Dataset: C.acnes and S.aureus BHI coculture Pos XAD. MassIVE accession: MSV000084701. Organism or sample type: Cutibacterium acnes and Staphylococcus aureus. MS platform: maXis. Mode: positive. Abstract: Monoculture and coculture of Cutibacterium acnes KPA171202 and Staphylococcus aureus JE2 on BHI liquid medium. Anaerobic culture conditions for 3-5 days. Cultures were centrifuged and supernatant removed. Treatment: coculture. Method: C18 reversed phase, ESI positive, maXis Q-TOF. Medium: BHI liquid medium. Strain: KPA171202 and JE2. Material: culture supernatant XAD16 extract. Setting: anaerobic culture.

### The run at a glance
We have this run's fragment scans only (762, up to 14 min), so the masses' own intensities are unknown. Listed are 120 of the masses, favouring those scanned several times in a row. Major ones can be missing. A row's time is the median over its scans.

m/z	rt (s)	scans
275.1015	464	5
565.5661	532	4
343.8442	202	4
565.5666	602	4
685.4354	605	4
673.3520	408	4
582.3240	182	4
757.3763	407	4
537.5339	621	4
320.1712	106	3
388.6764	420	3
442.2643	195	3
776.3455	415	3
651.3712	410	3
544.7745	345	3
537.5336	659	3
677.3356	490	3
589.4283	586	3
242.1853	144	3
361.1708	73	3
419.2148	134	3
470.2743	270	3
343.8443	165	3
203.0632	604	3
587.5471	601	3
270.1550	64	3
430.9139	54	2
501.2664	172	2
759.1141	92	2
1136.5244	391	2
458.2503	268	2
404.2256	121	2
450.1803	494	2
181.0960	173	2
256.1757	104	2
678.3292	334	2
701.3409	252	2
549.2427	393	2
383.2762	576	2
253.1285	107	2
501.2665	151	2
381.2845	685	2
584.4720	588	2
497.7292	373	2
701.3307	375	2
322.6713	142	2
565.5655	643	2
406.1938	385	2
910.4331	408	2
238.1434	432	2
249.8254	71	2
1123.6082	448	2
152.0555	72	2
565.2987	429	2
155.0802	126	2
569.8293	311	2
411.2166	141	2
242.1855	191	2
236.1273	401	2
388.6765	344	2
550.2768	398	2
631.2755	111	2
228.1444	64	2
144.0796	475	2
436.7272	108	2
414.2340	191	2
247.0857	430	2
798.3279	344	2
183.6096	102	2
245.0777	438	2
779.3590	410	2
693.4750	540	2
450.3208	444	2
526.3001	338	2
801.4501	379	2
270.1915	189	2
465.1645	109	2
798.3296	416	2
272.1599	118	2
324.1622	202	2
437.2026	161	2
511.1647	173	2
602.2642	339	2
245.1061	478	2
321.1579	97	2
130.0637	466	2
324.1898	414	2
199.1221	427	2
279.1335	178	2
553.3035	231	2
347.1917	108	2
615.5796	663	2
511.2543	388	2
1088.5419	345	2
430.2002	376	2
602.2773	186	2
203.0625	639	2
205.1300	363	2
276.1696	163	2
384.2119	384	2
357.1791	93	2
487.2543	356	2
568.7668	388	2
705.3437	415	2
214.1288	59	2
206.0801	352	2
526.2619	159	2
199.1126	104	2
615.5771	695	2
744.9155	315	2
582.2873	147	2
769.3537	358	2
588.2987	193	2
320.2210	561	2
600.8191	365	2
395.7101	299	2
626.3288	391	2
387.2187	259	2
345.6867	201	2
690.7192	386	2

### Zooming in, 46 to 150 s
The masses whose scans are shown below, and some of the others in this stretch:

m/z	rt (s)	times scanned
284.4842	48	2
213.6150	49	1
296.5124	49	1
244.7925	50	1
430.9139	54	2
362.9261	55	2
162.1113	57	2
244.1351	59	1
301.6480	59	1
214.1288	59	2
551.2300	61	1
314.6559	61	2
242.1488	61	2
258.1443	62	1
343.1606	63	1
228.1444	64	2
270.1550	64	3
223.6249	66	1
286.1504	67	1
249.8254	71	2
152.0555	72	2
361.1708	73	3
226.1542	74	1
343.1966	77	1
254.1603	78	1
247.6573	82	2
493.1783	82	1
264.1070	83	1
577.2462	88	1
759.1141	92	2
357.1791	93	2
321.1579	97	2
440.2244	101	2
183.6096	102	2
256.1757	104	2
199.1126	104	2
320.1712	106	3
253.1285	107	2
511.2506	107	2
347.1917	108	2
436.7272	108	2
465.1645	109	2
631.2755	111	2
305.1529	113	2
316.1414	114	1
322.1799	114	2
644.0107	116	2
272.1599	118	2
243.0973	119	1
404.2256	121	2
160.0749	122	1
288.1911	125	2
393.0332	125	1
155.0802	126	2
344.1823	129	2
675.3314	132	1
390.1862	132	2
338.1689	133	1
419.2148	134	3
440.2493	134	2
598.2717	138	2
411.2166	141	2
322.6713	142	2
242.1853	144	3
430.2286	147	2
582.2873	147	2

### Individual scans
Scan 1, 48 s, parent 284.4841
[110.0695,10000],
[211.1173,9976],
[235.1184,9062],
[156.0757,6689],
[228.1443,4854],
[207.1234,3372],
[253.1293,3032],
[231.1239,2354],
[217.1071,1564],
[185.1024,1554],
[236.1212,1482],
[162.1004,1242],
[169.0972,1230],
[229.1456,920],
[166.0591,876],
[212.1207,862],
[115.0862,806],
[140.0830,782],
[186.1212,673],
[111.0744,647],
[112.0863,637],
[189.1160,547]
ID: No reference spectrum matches. No formula scored well.

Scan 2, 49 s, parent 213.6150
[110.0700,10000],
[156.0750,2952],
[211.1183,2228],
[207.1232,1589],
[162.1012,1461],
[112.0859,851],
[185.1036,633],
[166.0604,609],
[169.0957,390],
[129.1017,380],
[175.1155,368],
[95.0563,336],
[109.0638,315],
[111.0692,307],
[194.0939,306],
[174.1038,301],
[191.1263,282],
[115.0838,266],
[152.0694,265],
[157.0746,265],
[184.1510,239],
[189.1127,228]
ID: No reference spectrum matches. No formula scored well.

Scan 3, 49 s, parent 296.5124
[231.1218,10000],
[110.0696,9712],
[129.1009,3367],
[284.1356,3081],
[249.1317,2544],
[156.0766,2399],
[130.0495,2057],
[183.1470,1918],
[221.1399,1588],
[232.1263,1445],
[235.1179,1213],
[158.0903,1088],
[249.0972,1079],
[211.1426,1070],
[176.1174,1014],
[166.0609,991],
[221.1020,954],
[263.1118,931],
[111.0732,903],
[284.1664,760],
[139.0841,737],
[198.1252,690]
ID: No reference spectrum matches. No formula scored well.

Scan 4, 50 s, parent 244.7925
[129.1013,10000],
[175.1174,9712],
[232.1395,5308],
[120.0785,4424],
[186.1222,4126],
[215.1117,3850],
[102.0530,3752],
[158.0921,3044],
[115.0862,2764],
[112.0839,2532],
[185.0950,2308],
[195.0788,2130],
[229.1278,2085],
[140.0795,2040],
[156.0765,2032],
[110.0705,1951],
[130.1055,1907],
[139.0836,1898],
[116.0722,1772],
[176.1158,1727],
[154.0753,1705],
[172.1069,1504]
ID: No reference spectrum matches. No formula scored well.

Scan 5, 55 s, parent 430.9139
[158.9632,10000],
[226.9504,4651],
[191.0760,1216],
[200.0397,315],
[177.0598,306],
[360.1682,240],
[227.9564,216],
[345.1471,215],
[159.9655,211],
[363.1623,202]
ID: Likely salt cluster ion.

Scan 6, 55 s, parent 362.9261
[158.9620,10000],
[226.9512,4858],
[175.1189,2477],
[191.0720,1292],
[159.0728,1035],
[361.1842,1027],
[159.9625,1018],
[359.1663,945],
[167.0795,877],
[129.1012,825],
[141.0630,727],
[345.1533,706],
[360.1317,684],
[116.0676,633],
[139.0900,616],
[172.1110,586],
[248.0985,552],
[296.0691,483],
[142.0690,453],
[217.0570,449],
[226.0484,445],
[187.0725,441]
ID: Likely salt cluster ion. This scan alone may not settle the call.

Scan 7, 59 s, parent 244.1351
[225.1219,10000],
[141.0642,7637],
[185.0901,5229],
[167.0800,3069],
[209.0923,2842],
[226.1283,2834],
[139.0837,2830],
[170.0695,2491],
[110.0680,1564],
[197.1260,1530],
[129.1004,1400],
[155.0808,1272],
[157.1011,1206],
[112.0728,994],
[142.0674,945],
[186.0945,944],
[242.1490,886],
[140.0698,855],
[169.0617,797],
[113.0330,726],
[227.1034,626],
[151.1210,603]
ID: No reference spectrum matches. No formula scored well. Low-mass fragments fit 140.0698 C7H10NO2+.

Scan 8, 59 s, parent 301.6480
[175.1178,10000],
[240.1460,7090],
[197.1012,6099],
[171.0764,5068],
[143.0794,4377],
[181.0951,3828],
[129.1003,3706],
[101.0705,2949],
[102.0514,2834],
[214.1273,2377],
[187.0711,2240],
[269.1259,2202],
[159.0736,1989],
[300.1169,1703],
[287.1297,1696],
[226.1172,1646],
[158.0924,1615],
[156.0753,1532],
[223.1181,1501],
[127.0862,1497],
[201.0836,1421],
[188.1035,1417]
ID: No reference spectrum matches. No formula scored well. Low-mass fragments fit 101.0705 C4H9N2O+.

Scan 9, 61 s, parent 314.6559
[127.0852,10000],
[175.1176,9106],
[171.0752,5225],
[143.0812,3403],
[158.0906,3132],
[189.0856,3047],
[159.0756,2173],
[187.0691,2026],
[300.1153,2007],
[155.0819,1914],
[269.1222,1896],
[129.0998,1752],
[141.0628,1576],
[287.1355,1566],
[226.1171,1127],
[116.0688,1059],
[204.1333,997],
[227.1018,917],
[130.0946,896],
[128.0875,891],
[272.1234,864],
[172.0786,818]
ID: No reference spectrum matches. No formula scored well.

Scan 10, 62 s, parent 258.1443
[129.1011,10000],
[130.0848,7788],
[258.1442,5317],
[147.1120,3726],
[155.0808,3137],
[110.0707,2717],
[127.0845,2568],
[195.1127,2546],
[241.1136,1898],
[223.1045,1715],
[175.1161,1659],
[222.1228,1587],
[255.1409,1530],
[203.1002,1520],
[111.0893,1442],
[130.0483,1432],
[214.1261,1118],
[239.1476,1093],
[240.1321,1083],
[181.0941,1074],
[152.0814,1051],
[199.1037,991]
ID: Ion C11H20N3O4+, likely [M+H]+ of C11H19N3O4; structure open.
Fragment ions:
  110.0707 C5H8N3+
  127.0845 C6H11N2O+
  129.1011 C6H13N2O+
  130.0483 C5H8NO3+
  130.0848 C6H12NO2+
  147.1120 C6H15N2O2+
  152.0814 C7H10N3O+
  155.0808 C7H11N2O2+
  203.1002 C8H15N2O4+ (C3H5N lost)
  222.1228 C11H16N3O2+ (2 H2O lost)
  223.1045 C11H15N2O3+ (H2O + NH3 lost)
  240.1321 C11H18N3O3+ (H2O lost)
  258.1442 C11H20N3O4+ precursor

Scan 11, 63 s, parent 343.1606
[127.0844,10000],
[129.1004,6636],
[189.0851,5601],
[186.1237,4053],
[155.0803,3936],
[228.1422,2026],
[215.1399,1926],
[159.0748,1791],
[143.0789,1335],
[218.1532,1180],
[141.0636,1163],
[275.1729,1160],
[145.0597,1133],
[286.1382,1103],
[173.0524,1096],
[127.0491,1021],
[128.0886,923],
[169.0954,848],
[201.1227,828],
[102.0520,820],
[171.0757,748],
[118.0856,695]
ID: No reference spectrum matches. No formula scored well. Low-mass fragments fit 159.0748 C6H11N2O3+, 127.0491 C5H7N2O2+, 118.0856 C5H12NO2+.

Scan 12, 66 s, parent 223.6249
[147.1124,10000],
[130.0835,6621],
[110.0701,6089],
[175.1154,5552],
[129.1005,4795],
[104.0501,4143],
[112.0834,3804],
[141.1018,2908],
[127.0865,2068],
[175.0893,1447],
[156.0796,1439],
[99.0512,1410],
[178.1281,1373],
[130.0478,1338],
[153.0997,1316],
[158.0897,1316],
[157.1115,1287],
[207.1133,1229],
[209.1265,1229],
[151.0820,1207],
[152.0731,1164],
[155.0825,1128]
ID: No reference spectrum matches. No formula scored well.

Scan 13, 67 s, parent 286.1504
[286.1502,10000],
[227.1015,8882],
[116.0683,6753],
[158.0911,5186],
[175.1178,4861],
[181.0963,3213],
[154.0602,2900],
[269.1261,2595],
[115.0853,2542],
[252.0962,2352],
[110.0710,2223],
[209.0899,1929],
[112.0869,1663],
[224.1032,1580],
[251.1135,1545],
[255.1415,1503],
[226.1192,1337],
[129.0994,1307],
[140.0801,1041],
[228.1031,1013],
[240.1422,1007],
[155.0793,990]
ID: Ion C11H20N5O4+, likely [M+H]+ of C11H19N5O4; structure open.
Fragment ions:
  110.0710 C5H8N3+
  112.0869 C5H10N3+
  115.0853 C5H11N2O+
  140.0801 C6H10N3O+
  154.0602 C6H8N3O2+
  155.0793 C7H11N2O2+
  158.0911 C6H12N3O2+
  175.1178 C6H15N4O2+
  181.0963 C9H13N2O2+
  209.0899 C10H13N2O3+ (CH7N3O lost)
  227.1015 C10H15N2O4+ (CH5N3 lost)
  240.1422 C10H18N5O2+ (CH2O2 lost)
  286.1502 C11H20N5O4+ precursor
Structure candidates for C11H19N5O4 [M+H]+, most likely first:
  NC(N)=NCCCC(NC(=O)C1CCC(=O)N1)C(=O)O (20%)
  none of these (80%)

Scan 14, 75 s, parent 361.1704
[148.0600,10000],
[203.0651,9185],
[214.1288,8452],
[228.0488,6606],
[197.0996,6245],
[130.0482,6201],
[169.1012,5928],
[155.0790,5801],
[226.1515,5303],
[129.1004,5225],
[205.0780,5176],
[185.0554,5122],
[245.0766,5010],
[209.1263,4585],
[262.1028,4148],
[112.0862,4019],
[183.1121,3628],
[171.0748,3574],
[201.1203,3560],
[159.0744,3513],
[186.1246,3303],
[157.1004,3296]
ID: Ion C14H25N4O7+, likely [M+H]+ of C14H24N4O7; structure open.
Fragment ions:
  112.0862 C5H10N3+
  129.1004 C6H13N2O+
  130.0482 C5H8NO3+
  148.0600 C5H10NO4+
  157.1004 C12H13+
  159.0744 C6H11N2O3+
  171.0748 C7H11N2O3+
  183.1121 C9H15N2O2+
  197.0996 C7H17O6+
  203.0651 C7H11N2O5+
  209.1263 C11H17N2O2+
  228.0488 C9H10NO6+
  245.0766 C12H11N3O3+•
Structure candidates for C14H24N4O7 [M+H]+, most likely first:
  Val-Asn-Glu, CC(C)C(N)C(=O)NC(CC(N)=O)C(=O)NC(CCC(=O)O)C(=O)O (51%)
  Val-Asp-Gln, CC(C)C(N)C(=O)NC(CC(=O)O)C(=O)NC(CCC(N)=O)C(=O)O (6%)
  none of these (43%)

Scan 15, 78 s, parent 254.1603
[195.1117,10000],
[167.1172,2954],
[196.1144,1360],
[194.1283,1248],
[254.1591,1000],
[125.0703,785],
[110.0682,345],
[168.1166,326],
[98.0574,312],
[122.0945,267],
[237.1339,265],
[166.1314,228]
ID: Tentatively Verpacamide A, NC(N)=NCCCC1NC(=O)C2CCCN2C1=O or a related isomer (C11H19N5O2, [M+H]+).
Fragment ions:
  125.0703 C6H9N2O+
  167.1172 C9H15N2O+ (C2H5N3O lost)
  194.1283 C10H16N3O+ (CH4N2O lost)
  195.1117 C10H15N2O2+ (CH5N3 lost)
  254.1591 C11H20N5O2+ precursor

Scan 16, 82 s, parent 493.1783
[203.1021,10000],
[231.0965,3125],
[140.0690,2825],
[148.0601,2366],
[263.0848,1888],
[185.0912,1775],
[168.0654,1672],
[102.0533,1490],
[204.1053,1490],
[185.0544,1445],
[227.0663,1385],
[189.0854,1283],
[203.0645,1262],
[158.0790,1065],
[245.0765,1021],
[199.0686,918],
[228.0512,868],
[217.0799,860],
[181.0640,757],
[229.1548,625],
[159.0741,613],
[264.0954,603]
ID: Ion C18H29N4O12+, likely [M+H]+ of C18H28N4O12; structure open.
Fragment ions:
  102.0533 C4H8NO2+
  140.0690 C7H10NO2+
  148.0601 C5H10NO4+
  158.0790 C7H12NO3+
  159.0741 C6H11N2O3+
  181.0640 C13H9O+
  185.0544 C7H9N2O4+
  185.0912 C8H13N2O3+
  189.0854 C7H13N2O4+
  199.0686 C8H11N2O4+
  203.0645 C7H11N2O5+
  203.1021 C8H15N2O4+
  217.0799 C8H13N2O5+
  227.0663 C12H9N3O2+•
  231.0965 C9H15N2O5+
  245.0765 C12H11N3O3+•
  263.0848 C9H15N2O7+
  264.0954 C12H14N3O4+
Structure candidates for C18H28N4O12 [M+H]+, most likely first:
  CC(O)C(N)C(=O)NC(CCC(=O)O)C(=O)NC(CC(=O)O)C(=O)NC(CCC(=O)O)C(=O)O (in silico) (12%)
  none of these (88%)

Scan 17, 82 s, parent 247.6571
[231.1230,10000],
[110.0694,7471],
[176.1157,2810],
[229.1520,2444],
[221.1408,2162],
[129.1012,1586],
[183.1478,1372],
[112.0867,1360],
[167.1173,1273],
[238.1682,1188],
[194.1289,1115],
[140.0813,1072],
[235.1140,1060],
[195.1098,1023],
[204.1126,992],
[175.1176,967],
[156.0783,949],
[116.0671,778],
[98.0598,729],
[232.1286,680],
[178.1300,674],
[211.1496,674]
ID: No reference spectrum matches. No formula scored well.

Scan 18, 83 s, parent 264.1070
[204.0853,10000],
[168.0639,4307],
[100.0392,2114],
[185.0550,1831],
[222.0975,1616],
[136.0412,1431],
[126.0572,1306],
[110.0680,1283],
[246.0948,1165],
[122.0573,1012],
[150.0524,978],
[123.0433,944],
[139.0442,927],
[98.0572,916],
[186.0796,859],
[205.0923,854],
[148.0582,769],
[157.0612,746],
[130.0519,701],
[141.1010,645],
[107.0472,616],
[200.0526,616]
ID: Ion C10H18NO7+, likely [M+H]+ of C10H17NO7; structure open. This scan alone may not settle the call.
Fragment ions:
  100.0392 C4H6NO2+
  123.0433 C7H7O2+
  148.0582 C5H10NO4+
  168.0639 C8H10NO3+
  200.0526 C8H10NO5+
  204.0853 C8H14NO5+ (C2H4O2 lost)
  246.0948 C10H16NO6+ (H2O lost)

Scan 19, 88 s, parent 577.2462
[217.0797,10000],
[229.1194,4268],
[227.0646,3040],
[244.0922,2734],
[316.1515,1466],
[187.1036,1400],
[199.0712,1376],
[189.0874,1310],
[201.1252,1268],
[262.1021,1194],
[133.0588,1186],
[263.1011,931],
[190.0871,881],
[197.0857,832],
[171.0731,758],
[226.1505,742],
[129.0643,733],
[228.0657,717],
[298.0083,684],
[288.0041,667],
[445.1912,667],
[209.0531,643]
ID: Ion C22H37N6O12+, likely [M+H]+ of C22H36N6O12; structure open. This scan alone may not settle the call.
Fragment ions:
  129.0643 C5H9N2O2+
  133.0588 C4H9N2O3+
  189.0874 C8H9N6+
  197.0857 C4H13N4O5+
  199.0712 C9H7N6+
  201.1252 C14H17O+
  209.0531 C9H9N2O4+
  217.0797 C8H13N2O5+
  226.1505 C6H20N5O4+
  229.1194 C15H17O2+
  262.1021 C9H16N3O6+

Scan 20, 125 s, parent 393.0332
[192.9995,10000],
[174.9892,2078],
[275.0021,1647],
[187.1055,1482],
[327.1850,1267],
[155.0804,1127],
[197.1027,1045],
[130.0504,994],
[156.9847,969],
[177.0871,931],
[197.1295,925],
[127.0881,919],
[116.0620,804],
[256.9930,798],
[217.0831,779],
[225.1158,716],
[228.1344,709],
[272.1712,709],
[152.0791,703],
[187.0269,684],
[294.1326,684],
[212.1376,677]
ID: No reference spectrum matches. No formula scored well.

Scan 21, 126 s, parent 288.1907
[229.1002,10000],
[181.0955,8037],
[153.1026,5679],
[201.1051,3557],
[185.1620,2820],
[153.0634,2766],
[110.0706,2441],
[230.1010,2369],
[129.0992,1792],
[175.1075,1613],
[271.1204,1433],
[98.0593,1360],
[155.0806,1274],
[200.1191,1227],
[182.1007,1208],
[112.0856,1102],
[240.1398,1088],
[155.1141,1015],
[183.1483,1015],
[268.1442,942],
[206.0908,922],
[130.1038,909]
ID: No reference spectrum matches. No formula scored well. Low-mass fragments fit 112.0856 C5H10N3+.

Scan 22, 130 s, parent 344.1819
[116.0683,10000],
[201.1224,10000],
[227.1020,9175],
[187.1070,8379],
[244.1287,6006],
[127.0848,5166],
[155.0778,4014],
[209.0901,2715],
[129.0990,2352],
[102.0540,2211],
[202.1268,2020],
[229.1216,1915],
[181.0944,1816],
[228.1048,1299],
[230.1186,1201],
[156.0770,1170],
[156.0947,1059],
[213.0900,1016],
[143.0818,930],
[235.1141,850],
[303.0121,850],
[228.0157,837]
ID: Best ion formula, uncertain: C15H26N3O6+.
Fragment ions:
  102.0540 C4H8NO2+
  127.0848 C6H11N2O+
  181.0944 C9H13N2O2+
  187.1070 C8H15N2O3+
  201.1224 C9H17N2O3+
  209.0901 C10H13N2O3+
  213.0900 C14H13O2+
  227.1020 C10H15N2O4+

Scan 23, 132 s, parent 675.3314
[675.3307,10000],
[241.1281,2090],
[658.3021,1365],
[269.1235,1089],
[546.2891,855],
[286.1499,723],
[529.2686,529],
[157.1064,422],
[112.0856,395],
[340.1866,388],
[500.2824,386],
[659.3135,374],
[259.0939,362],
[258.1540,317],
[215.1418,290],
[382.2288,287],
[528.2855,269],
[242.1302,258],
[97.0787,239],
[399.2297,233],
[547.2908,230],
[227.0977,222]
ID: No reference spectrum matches. No formula scored well. Precursor loses NH3 to 658.3021, C6H10O4 to 529.2686. Low-mass fragments fit 157.1064 C6H13N4O+, 112.0856 C5H10N3+.

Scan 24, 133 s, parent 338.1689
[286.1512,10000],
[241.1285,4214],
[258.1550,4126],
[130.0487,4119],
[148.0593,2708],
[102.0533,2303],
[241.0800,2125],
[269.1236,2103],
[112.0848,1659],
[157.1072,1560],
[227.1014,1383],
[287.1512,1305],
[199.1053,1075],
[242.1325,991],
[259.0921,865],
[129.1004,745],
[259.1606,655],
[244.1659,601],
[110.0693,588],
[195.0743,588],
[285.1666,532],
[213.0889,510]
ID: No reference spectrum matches. No formula scored well. Low-mass fragments fit 130.0487 C5H8NO3+, 102.0533 C4H8NO2+.

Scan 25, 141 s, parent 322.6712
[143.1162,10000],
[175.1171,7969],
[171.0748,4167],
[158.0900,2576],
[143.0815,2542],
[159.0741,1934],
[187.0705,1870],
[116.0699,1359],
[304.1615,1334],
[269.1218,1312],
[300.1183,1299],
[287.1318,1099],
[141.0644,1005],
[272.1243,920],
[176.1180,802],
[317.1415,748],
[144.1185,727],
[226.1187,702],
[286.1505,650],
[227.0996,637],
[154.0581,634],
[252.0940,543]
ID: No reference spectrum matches. No formula scored well. Low-mass fragments fit 116.0699 C5H10NO2+.

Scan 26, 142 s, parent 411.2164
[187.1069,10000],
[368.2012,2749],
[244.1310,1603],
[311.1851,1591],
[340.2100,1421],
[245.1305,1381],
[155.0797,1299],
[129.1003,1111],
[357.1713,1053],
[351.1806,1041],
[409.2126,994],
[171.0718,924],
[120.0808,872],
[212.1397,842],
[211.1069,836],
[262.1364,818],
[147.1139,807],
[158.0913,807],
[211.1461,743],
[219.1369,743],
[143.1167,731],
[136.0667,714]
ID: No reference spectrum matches. No formula scored well. Low-mass fragments fit 120.0808 C8H10N+.

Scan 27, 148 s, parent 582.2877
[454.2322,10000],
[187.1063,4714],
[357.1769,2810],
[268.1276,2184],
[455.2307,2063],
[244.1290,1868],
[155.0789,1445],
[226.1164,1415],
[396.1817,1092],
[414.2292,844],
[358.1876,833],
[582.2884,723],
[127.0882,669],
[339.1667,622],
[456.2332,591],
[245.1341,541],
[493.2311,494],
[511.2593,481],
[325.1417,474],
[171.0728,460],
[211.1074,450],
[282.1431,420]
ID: Ion C25H40N7O9+, likely [M+H]+ of C25H39N7O9; structure open.
Fragment ions:
  155.0789 C5H9N5O+•
  187.1063 C8H15N2O3+
  226.1164 C10H16N3O3+
  244.1290 C11H14N7+
  325.1417 C20H21O4+
  339.1667 C20H23N2O3+
  357.1769 C20H25N2O4+
  358.1876 C23H24N3O+
  582.2884 C25H40N7O9+ precursor
Structure candidates for C25H39N7O9 [M+H]+, most likely first:
  CC(N)C(=O)NCC(=O)N1CCCC1C(=O)N1CC(O)CC1C(=O)NCC(=O)N1CCCC1C(=O)NC(C)C(=O)O (in silico) (16%)
  none of these (84%)

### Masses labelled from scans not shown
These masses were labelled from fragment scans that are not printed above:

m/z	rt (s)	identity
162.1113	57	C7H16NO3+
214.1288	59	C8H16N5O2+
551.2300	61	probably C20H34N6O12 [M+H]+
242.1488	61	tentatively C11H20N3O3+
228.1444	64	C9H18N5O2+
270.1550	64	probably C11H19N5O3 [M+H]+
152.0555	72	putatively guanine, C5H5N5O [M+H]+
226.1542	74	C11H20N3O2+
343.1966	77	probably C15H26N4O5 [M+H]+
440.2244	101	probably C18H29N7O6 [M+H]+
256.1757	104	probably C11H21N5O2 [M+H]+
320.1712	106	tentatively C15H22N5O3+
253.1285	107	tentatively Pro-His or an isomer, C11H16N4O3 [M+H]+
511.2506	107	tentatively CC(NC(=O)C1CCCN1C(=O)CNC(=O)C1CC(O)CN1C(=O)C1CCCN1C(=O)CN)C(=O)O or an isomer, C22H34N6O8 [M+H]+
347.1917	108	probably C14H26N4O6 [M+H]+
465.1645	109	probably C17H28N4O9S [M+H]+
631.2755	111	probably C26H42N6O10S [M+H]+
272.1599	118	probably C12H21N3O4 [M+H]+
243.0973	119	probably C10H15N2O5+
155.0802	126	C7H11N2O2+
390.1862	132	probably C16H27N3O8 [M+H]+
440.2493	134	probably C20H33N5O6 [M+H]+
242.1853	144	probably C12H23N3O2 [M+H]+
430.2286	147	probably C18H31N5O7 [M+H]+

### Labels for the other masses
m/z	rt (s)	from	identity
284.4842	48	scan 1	unassigned
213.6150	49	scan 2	unassigned
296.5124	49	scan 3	unassigned
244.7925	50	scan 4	unassigned
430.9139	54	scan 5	probably a salt cluster ion
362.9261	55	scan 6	probably a salt cluster ion
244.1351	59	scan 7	unassigned
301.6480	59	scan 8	unassigned
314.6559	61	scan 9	unassigned
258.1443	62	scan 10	probably C11H19N3O4 [M+H]+
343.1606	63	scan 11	unassigned
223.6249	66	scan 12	unassigned
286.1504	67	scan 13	probably C11H19N5O4 [M+H]+
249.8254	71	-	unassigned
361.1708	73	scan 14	probably C14H24N4O7 [M+H]+
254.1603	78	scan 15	tentatively Verpacamide A or an isomer, C11H19N5O2 [M+H]+
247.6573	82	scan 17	unassigned
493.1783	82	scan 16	probably C18H28N4O12 [M+H]+
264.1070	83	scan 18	probably C10H17NO7 [M+H]+
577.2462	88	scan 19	probably C22H36N6O12 [M+H]+
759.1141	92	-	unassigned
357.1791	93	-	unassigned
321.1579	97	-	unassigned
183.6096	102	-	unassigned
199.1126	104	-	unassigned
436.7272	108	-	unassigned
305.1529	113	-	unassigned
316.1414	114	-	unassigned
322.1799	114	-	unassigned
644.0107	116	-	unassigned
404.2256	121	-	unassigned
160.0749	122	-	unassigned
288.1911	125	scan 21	unassigned
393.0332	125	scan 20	unassigned
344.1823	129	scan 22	tentatively C15H26N3O6+
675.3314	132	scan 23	unassigned
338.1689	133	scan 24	unassigned
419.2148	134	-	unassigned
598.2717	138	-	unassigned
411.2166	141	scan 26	unassigned
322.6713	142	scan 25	unassigned
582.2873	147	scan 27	probably C25H39N7O9 [M+H]+